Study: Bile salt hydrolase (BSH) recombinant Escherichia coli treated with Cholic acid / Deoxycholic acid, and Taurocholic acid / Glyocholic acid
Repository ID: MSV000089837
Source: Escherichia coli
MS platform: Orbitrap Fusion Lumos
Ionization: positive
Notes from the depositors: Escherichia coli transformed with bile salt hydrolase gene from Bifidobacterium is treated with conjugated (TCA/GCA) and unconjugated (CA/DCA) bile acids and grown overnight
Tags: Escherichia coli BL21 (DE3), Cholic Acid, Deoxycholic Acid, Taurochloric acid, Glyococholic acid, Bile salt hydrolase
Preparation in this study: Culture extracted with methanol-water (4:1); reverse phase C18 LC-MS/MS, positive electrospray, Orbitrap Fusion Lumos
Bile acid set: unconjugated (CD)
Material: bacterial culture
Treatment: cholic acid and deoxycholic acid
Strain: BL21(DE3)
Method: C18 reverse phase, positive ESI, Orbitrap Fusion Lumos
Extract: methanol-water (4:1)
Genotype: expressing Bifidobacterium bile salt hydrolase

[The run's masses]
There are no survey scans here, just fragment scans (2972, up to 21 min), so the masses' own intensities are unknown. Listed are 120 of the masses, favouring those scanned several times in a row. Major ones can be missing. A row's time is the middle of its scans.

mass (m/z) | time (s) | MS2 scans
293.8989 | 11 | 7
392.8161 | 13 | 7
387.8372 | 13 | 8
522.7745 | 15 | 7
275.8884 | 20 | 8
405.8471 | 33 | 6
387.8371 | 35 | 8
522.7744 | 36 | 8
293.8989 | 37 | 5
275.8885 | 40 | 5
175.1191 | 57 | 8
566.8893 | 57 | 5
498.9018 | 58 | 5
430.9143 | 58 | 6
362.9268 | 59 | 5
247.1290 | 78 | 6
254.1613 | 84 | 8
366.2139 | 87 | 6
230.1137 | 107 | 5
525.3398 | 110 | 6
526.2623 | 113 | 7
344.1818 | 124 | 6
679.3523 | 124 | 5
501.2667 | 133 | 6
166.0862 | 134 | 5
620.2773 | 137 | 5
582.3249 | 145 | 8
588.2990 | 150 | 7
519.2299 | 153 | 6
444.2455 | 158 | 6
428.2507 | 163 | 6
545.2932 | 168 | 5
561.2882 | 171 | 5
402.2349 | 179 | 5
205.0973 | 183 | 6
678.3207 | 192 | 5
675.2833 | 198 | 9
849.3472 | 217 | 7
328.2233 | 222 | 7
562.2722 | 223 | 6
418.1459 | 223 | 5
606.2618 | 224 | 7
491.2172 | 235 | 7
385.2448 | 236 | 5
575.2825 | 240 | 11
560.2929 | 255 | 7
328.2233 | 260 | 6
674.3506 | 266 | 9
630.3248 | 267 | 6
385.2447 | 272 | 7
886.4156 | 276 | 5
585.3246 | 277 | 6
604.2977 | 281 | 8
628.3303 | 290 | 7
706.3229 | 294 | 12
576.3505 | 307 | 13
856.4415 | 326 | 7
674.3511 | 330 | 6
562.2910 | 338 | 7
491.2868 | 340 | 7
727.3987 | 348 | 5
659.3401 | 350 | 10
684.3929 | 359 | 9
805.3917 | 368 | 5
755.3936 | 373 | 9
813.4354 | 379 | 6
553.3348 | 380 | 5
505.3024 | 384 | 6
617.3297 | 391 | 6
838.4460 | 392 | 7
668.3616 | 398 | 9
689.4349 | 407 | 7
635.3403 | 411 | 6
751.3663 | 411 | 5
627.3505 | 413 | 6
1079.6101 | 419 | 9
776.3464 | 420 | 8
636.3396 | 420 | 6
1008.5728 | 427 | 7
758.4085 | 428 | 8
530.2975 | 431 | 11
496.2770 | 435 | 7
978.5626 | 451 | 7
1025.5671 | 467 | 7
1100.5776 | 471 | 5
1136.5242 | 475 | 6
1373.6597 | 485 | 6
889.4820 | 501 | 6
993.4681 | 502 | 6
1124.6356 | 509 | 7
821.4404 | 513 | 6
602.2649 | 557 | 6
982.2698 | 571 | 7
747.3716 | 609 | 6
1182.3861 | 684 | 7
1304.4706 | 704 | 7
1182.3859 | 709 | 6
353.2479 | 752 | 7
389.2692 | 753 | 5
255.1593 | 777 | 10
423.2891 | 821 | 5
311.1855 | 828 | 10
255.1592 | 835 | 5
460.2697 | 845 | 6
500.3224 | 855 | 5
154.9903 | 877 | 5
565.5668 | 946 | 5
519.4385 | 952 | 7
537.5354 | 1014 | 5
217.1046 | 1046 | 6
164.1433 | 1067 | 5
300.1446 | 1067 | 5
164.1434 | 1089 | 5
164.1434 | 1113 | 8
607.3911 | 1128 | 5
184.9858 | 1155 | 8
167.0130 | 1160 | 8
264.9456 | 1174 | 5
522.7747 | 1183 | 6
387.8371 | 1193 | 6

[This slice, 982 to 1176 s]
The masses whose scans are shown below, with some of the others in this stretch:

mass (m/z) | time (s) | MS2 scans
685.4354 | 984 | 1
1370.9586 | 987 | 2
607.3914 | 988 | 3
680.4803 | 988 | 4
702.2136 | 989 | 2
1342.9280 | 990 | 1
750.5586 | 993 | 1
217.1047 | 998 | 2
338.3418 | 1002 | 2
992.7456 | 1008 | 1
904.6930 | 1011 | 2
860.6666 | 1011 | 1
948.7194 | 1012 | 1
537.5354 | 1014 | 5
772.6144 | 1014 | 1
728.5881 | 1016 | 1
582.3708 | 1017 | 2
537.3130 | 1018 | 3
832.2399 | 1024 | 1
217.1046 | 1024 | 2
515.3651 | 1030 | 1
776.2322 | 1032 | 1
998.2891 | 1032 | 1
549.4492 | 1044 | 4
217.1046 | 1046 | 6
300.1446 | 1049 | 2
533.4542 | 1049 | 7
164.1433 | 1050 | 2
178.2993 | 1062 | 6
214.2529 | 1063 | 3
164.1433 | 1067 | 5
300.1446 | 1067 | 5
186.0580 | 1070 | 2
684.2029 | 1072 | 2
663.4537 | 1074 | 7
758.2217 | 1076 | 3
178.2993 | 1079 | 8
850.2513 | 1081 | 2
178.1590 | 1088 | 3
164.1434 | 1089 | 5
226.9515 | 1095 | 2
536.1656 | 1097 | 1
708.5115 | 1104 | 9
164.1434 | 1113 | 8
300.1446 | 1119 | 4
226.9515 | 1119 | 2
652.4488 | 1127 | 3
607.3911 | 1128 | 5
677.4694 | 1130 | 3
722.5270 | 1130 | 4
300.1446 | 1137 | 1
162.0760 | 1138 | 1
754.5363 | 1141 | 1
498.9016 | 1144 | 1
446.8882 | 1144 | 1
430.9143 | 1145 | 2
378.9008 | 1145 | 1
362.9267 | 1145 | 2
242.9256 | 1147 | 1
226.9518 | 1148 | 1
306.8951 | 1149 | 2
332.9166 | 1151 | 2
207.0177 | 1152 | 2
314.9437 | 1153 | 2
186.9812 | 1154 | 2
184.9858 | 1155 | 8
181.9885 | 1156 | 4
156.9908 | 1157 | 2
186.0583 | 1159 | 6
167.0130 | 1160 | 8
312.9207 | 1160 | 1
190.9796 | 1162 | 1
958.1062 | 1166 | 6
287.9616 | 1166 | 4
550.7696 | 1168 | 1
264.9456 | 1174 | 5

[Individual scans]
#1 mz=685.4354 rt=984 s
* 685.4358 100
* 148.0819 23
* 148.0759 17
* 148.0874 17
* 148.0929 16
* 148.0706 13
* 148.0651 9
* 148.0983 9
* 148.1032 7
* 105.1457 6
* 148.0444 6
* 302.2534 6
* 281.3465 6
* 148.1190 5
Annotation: Ion formula probably C42H63NaO4P+. This ion alone may not settle the call.

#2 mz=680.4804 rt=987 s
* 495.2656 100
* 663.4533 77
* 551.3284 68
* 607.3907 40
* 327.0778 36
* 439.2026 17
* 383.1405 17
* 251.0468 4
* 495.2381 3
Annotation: [M+NH4]+ of C42H63O4P, probably Tris(2,4-di-tert-butylphenyl)phosphate, CC(C)(C)c1ccc(OP(=O)(Oc2ccc(C(C)(C)C)cc2C(C)(C)C)Oc2ccc(C(C)(C)C)cc2C(C)(C)C)c(C(C)(C)C)c1. Likely class: Organic phosphoric acids and derivatives.
Peaks: 327.0778: C18H16O4P+ | 383.1405: C22H24O4P+ | 439.2026: C26H32O4P+ | 495.2656: C30H40O4P+ (C12H27N lost) | 551.3284: C34H48O4P+ (C8H19N lost) | 607.3907: C38H56O4P+ (C4H11N lost) | 663.4533: C42H64O4P+ (NH3 lost)
Chance of each structure for C42H63O4P [M+NH4]+: 0.83 Tris(2,4-di-tert-butylphenyl)phosphate, CC(C)(C)c1ccc(OP(=O)(Oc2ccc(C(C)(C)C)cc2C(C)(C)C)Oc2ccc(C(C)(C)C)cc2C(C)(C)C)c(C(C)(C)C)c1 | 0.17 other

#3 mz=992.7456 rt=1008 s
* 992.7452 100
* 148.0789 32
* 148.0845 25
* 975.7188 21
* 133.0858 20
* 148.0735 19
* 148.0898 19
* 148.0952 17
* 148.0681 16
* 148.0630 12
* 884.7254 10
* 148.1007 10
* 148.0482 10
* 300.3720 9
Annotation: Losses from the precursor: NH3 to 975.7188. Fragments with one fitting formula: 133.0858 C6H13O3+. Possible markers: 133.0858 (polyethylene glycol unit).

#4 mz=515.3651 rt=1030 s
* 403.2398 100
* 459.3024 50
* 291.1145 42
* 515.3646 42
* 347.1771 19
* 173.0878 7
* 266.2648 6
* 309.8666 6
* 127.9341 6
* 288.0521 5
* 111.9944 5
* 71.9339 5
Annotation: Tentatively Irgafos 38, CCOP(Oc1c(C)cc(C(C)(C)C)cc1C(C)(C)C)Oc1c(C)cc(C(C)(C)C)cc1C(C)(C)C or a related isomer (C32H51O3P, [M+H]+). Likely class: Benzene and substituted derivatives.
Peaks: 291.1145: C16H20O3P+ | 347.1771: C20H28O3P+ (C12H24 lost) | 403.2398: C24H36O3P+ (C8H16 lost) | 459.3024: C28H44O3P+ (C4H8 lost) | 515.3646: precursor
Chance of each structure for C32H51O3P [M+H]+: 0.21 Irgafos 38, CCOP(Oc1c(C)cc(C(C)(C)C)cc1C(C)(C)C)Oc1c(C)cc(C(C)(C)C)cc1C(C)(C)C | 0.07 CCCCOP(Oc1ccc(C(C)(C)C)cc1C(C)(C)C)Oc1ccc(C(C)(C)C)cc1C(C)(C)C (in silico) | 0.07 tert-butyl bis(2,4-ditert-butylphenyl) phosphite, CC(C)(C)OP(Oc1ccc(C(C)(C)C)cc1C(C)(C)C)Oc1ccc(C(C)(C)C)cc1C(C)(C)C | 0.65 other

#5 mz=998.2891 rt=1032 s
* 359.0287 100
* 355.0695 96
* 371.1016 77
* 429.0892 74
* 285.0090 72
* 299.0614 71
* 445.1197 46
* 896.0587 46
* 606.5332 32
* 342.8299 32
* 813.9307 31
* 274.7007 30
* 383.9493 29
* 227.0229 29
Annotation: Likely siloxane background ion. This scan alone may not settle the call.

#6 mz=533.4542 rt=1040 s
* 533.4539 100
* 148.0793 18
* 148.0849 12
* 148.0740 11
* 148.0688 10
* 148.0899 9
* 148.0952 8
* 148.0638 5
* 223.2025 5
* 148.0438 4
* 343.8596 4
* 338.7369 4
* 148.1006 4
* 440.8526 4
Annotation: Ion formula probably C32H62NaO4+. This ion alone may not settle the call.

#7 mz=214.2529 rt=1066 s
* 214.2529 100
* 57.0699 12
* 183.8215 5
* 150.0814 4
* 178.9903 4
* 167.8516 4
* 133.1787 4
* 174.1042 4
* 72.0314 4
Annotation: Ion formula probably C14H32N+.

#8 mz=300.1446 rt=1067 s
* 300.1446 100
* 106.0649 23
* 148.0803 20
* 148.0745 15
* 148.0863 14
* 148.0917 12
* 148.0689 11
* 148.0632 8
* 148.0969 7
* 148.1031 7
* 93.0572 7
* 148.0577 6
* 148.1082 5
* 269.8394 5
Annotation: Fragments with one fitting formula: 148.1082 C5H14N3O2+, 106.0649 C7H8N+.

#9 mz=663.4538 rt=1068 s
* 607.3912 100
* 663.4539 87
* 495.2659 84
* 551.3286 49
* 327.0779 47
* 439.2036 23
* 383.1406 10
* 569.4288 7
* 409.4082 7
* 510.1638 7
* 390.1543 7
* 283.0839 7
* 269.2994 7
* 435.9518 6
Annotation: [M+H]+ of C42H63O4P, probably Tris(2,4-di-tert-butylphenyl)phosphate, CC(C)(C)c1ccc(OP(=O)(Oc2ccc(C(C)(C)C)cc2C(C)(C)C)Oc2ccc(C(C)(C)C)cc2C(C)(C)C)c(C(C)(C)C)c1.
Peaks: 327.0779: C18H16O4P+ | 383.1406: C22H24O4P+ | 439.2036: C26H32O4P+ | 495.2659: C30H40O4P+ (C12H24 lost) | 551.3286: C34H48O4P+ (C8H16 lost) | 607.3912: C38H56O4P+ (C4H8 lost) | 663.4539: precursor
Chance of each structure for C42H63O4P [M+H]+: 0.75 Tris(2,4-di-tert-butylphenyl)phosphate, CC(C)(C)c1ccc(OP(=O)(Oc2ccc(C(C)(C)C)cc2C(C)(C)C)Oc2ccc(C(C)(C)C)cc2C(C)(C)C)c(C(C)(C)C)c1 | 0.04 tris(3,5-ditert-butylphenyl) phosphate, CC(C)(C)c1cc(OP(=O)(Oc2cc(C(C)(C)C)cc(C(C)(C)C)c2)Oc2cc(C(C)(C)C)cc(C(C)(C)C)c2)cc(C(C)(C)C)c1 | 0.21 other

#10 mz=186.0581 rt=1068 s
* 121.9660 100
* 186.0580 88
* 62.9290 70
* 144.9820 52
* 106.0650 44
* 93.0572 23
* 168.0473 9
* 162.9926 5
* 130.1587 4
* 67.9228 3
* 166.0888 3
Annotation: Likely metal adduct ion.

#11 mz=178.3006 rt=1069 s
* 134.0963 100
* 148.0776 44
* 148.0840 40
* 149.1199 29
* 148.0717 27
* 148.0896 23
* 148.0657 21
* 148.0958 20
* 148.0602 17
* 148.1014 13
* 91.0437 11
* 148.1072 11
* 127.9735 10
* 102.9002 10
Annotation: Unassigned.

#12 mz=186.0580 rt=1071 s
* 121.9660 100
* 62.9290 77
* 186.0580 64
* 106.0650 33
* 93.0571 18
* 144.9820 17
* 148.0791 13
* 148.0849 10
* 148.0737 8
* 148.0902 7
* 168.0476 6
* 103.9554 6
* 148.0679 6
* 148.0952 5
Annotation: Likely metal adduct ion.

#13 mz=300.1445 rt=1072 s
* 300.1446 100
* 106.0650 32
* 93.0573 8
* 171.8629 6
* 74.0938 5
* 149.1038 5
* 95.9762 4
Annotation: Fragments with one fitting formula: 106.0650 C7H8N+. Candidate ion formulas, none certain: C14H22NO6+ 0.24.

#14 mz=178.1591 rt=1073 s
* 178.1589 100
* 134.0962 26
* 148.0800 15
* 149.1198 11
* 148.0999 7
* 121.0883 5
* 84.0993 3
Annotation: C12H20N+; most likely C12H19N as [M+H]+. No structure assigned.

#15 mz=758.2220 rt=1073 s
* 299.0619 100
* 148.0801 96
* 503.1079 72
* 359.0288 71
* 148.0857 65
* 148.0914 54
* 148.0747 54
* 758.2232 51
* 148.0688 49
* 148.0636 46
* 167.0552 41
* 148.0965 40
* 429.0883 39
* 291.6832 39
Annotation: Likely siloxane background ion. This scan alone may not settle the call.

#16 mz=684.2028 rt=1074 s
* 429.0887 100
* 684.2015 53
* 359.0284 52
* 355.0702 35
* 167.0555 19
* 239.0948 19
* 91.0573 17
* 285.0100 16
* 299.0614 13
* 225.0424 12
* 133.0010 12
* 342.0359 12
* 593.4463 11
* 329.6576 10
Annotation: Likely siloxane background ion. This scan alone may not settle the call.

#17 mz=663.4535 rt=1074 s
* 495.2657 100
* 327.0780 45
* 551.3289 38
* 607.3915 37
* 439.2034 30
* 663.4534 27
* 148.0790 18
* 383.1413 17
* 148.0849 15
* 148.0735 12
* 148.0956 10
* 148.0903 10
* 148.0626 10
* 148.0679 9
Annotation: Tentatively Tris(2,4-di-tert-butylphenyl)phosphate, CC(C)(C)c1ccc(OP(=O)(Oc2ccc(C(C)(C)C)cc2C(C)(C)C)Oc2ccc(C(C)(C)C)cc2C(C)(C)C)c(C(C)(C)C)c1 or a related isomer (C42H63O4P, [M+H]+). Likely class: Organic phosphoric acids and derivatives.
Peaks: 327.0780: C18H16O4P+ | 383.1413: C22H24O4P+ | 439.2034: C26H32O4P+ | 495.2657: C30H40O4P+ (C12H24 lost) | 551.3289: C34H48O4P+ (C8H16 lost) | 607.3915: C38H56O4P+ (C4H8 lost) | 663.4534: precursor
Chance of each structure for C42H63O4P [M+H]+: 0.29 Tris(2,4-di-tert-butylphenyl)phosphate, CC(C)(C)c1ccc(OP(=O)(Oc2ccc(C(C)(C)C)cc2C(C)(C)C)Oc2ccc(C(C)(C)C)cc2C(C)(C)C)c(C(C)(C)C)c1 | 0.08 tris(3,5-ditert-butylphenyl) phosphate, CC(C)(C)c1cc(OP(=O)(Oc2cc(C(C)(C)C)cc(C(C)(C)C)c2)Oc2cc(C(C)(C)C)cc(C(C)(C)C)c2)cc(C(C)(C)C)c1 | 0.06 tris(2,5-ditert-butylphenyl) phosphate, CC(C)(C)c1ccc(C(C)(C)C)c(OP(=O)(Oc2cc(C(C)(C)C)ccc2C(C)(C)C)Oc2cc(C(C)(C)C)ccc2C(C)(C)C)c1 | 0.04 tris[2-(2,4,4-trimethylpentan-2-yl)phenyl] phosphate, CC(C)(C)CC(C)(C)c1ccccc1OP(=O)(Oc1ccccc1C(C)(C)CC(C)(C)C)Oc1ccccc1C(C)(C)CC(C)(C)C | 0.53 other

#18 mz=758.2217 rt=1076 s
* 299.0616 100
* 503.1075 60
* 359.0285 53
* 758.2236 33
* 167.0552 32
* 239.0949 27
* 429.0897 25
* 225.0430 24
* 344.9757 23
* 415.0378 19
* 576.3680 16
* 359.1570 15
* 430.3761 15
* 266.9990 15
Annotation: Likely siloxane background ion. This scan alone may not settle the call.

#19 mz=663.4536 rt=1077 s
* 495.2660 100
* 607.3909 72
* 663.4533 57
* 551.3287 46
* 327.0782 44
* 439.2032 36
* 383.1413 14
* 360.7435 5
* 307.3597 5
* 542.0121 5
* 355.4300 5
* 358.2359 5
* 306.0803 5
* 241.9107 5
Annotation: [M+H]+ of C42H63O4P, probably Tris(2,4-di-tert-butylphenyl)phosphate, CC(C)(C)c1ccc(OP(=O)(Oc2ccc(C(C)(C)C)cc2C(C)(C)C)Oc2ccc(C(C)(C)C)cc2C(C)(C)C)c(C(C)(C)C)c1. Likely class: Organic phosphoric acids and derivatives.
Peaks: 327.0782: C18H16O4P+ | 383.1413: C22H24O4P+ | 439.2032: C26H32O4P+ | 495.2660: C30H40O4P+ (C12H24 lost) | 551.3287: C34H48O4P+ (C8H16 lost) | 607.3909: C38H56O4P+ (C4H8 lost) | 663.4533: precursor
Chance of each structure for C42H63O4P [M+H]+: 0.76 Tris(2,4-di-tert-butylphenyl)phosphate, CC(C)(C)c1ccc(OP(=O)(Oc2ccc(C(C)(C)C)cc2C(C)(C)C)Oc2ccc(C(C)(C)C)cc2C(C)(C)C)c(C(C)(C)C)c1 | 0.04 tris(3,5-ditert-butylphenyl) phosphate, CC(C)(C)c1cc(OP(=O)(Oc2cc(C(C)(C)C)cc(C(C)(C)C)c2)Oc2cc(C(C)(C)C)cc(C(C)(C)C)c2)cc(C(C)(C)C)c1 | 0.20 other

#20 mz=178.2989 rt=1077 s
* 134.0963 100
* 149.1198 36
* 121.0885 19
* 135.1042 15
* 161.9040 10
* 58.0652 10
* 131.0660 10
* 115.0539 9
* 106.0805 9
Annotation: No annotation.

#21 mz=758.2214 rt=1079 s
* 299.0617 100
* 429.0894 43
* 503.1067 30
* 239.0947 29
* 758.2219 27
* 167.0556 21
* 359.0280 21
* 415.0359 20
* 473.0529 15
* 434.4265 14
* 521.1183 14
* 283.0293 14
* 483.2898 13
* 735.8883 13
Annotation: Likely siloxane background ion. This scan alone may not settle the call.

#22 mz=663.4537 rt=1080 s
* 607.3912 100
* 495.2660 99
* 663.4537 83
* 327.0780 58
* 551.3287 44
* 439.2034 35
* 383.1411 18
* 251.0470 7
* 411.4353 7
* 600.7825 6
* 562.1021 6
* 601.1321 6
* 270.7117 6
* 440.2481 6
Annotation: Losses from the precursor: C4H8 to 607.3912. Candidate ion formulas, none certain: C42H64O4P+ 0.60. The first would be C42H63O4P as [M+H]+. Under C42H64O4P+: fragments: 607.3912 C38H56O4P+, 551.3287 C34H48O4P+, 495.2660 C30H40O4P+, 439.2034 C26H32O4P+, 383.1411 C22H24O4P+, 327.0780 C18H16O4P+, 251.0470 C12H12O4P+. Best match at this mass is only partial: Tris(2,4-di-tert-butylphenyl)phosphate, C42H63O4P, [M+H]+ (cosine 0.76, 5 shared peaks).

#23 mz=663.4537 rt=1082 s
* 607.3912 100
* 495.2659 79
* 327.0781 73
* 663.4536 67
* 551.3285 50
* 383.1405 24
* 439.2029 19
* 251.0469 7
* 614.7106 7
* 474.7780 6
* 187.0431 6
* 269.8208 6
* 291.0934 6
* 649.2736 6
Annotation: Losses from the precursor: C4H8 to 607.3912. Candidate ion formulas, none certain: C42H64O4P+ 0.65. The first would be C42H63O4P as [M+H]+. Under C42H64O4P+: fragments: 607.3912 C38H56O4P+, 551.3285 C34H48O4P+, 495.2659 C30H40O4P+, 439.2029 C26H32O4P+, 383.1405 C22H24O4P+, 327.0781 C18H16O4P+, 251.0469 C12H12O4P+. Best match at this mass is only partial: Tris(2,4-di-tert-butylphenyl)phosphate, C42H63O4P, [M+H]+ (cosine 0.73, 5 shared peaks).

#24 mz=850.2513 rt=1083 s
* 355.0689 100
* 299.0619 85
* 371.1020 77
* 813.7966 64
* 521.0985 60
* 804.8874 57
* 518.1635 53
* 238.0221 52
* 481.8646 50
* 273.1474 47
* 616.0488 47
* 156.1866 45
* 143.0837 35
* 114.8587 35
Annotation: Likely siloxane background ion. This scan alone may not settle the call.

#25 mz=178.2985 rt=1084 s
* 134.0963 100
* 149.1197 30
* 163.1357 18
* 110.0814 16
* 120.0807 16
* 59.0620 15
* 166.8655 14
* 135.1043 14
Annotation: No confident match or formula.

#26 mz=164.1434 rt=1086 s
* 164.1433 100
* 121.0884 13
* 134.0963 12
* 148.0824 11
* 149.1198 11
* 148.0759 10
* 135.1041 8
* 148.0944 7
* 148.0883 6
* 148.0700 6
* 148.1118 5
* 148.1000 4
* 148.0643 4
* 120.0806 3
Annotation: The ion is C11H18N+.

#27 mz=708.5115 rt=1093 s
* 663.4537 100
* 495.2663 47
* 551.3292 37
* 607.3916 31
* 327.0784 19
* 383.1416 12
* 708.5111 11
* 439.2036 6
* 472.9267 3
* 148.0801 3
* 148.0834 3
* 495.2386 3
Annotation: Losses from the precursor: C2H7N to 663.4537. Candidate ion formulas, none certain: C44H71NO4P+ 0.18.

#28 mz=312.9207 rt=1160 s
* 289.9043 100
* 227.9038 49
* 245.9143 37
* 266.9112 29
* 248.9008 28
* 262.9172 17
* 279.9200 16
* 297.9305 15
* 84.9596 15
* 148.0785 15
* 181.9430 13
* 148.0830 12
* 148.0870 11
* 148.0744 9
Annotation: Likely inorganic or metal-containing ion.

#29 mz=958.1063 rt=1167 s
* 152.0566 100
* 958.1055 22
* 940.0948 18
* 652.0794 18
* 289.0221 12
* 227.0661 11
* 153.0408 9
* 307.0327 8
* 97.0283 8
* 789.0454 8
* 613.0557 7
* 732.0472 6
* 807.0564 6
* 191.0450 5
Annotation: C28H35N9O23P3+; most likely C28H35N9O23P3 as [M]+. No structure assigned.
Peaks: 97.0283: C5H5O2+ | 152.0566: C5H6N5O+ | 153.0408: C5H5N4O2+ | 227.0661: C9H11N2O5+ | 289.0221: C9H10N2O7P+ | 940.0948: C28H33N9O22P3+ (H2O lost) | 958.1055: precursor

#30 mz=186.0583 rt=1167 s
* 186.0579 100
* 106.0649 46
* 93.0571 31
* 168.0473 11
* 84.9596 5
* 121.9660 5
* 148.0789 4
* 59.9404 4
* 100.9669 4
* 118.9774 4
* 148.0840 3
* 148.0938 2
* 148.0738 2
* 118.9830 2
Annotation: C8H12NO2S+; most likely C8H11NO2S as [M+H]+. No structure assigned. Likely class: Pyridines and derivatives. This scan alone may not settle the call.
Peaks: 93.0571: C6H7N+• | 106.0649: C7H8N+ (CH4O2S lost) | 168.0473: C8H10NOS+ (H2O lost) | 186.0579: precursor

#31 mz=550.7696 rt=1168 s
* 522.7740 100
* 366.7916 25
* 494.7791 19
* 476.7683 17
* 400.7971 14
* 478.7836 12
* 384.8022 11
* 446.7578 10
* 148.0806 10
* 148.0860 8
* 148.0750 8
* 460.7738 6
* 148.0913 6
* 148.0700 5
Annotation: Likely inorganic or metal-containing ion.

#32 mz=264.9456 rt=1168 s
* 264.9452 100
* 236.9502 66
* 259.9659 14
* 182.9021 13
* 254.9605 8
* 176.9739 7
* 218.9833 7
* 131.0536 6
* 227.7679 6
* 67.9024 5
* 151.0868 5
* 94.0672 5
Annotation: Likely inorganic or metal-containing ion.

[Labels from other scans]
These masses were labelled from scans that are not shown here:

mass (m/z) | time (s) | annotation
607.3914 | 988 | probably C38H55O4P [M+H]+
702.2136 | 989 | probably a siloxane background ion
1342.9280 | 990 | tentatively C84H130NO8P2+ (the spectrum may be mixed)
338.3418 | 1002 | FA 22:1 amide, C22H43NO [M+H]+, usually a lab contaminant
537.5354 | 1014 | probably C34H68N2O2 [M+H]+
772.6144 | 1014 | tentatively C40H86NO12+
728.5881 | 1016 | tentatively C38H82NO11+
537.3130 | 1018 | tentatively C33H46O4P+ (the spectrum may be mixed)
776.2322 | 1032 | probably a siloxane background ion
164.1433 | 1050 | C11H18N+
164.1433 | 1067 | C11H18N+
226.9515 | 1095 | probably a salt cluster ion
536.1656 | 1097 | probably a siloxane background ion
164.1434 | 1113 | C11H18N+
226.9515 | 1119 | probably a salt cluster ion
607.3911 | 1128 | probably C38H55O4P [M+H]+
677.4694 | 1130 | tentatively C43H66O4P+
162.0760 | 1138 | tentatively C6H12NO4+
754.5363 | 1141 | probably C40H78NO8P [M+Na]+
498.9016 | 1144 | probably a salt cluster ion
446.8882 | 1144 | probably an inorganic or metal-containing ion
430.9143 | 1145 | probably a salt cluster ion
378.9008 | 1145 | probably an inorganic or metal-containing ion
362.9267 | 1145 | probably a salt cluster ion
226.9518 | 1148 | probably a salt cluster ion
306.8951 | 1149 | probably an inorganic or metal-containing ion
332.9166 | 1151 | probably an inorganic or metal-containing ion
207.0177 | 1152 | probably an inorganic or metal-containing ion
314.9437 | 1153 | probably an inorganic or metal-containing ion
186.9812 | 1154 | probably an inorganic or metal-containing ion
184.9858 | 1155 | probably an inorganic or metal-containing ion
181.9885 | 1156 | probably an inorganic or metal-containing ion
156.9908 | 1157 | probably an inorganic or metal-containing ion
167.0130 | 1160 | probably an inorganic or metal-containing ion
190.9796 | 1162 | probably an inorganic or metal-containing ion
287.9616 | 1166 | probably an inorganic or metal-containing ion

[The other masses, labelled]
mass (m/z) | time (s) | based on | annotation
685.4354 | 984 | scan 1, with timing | probably [M+Na]+ of the molecule that gives 680.4803 (likely Tris(2,4-di-tert-butylphenyl)phosphate), usually a lab contaminant
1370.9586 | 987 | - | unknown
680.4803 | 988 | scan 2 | likely Tris(2,4-di-tert-butylphenyl)phosphate, C42H63O4P [M+NH4]+, usually a lab contaminant
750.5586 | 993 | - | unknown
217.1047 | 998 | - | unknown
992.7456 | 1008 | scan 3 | unknown
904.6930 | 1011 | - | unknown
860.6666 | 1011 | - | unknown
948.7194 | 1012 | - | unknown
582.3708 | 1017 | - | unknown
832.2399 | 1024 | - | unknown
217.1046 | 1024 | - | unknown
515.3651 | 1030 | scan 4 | tentatively Irgafos 38 or an isomer, C32H51O3P [M+H]+, usually a lab contaminant
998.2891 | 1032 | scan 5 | probably a siloxane background ion
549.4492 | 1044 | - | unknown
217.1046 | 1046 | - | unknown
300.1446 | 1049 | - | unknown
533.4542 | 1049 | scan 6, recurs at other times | tentatively C32H62NaO4+ (perhaps background, or a peak's tail)
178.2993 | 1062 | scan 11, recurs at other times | unknown (perhaps background, or a peak's tail)
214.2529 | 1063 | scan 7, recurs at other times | tentatively C14H32N+ (perhaps background, or a peak's tail)
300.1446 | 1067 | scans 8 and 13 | unknown
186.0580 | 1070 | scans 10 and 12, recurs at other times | probably a metal adduct ion (perhaps background, or a peak's tail)
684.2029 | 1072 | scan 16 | probably a siloxane background ion
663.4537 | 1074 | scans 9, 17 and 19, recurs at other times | likely Tris(2,4-di-tert-butylphenyl)phosphate, C42H63O4P [M+H]+, usually a lab contaminant (perhaps background, or a peak's tail)
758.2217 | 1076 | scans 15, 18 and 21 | probably a siloxane background ion
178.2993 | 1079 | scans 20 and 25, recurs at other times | unknown (perhaps background, or a peak's tail)
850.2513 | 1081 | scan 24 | probably a siloxane background ion
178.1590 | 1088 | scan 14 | probably C12H19N [M+H]+
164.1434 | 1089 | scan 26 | probably C11H18N+
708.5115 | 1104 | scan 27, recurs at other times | unknown (perhaps background, or a peak's tail)
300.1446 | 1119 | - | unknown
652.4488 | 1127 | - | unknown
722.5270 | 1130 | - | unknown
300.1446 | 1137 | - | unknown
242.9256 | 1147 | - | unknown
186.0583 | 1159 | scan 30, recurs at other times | probably C8H11NO2S [M+H]+ (perhaps background, or a peak's tail)
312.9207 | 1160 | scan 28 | probably an inorganic or metal-containing ion
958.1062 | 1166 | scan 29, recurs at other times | probably C28H35N9O23P3 [M]+ (perhaps background, or a peak's tail)
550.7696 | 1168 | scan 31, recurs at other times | probably an inorganic or metal-containing ion (perhaps background, or a peak's tail)
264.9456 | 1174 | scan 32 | probably an inorganic or metal-containing ion

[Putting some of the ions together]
- At 988 s, 2 masses probably come from one molecule, likely Tris(2,4-di-tert-butylphenyl)phosphate (C42H63O4P), usually a lab contaminant: 680.4803 [M+NH4]+ and 685.4354 [M+Na]+.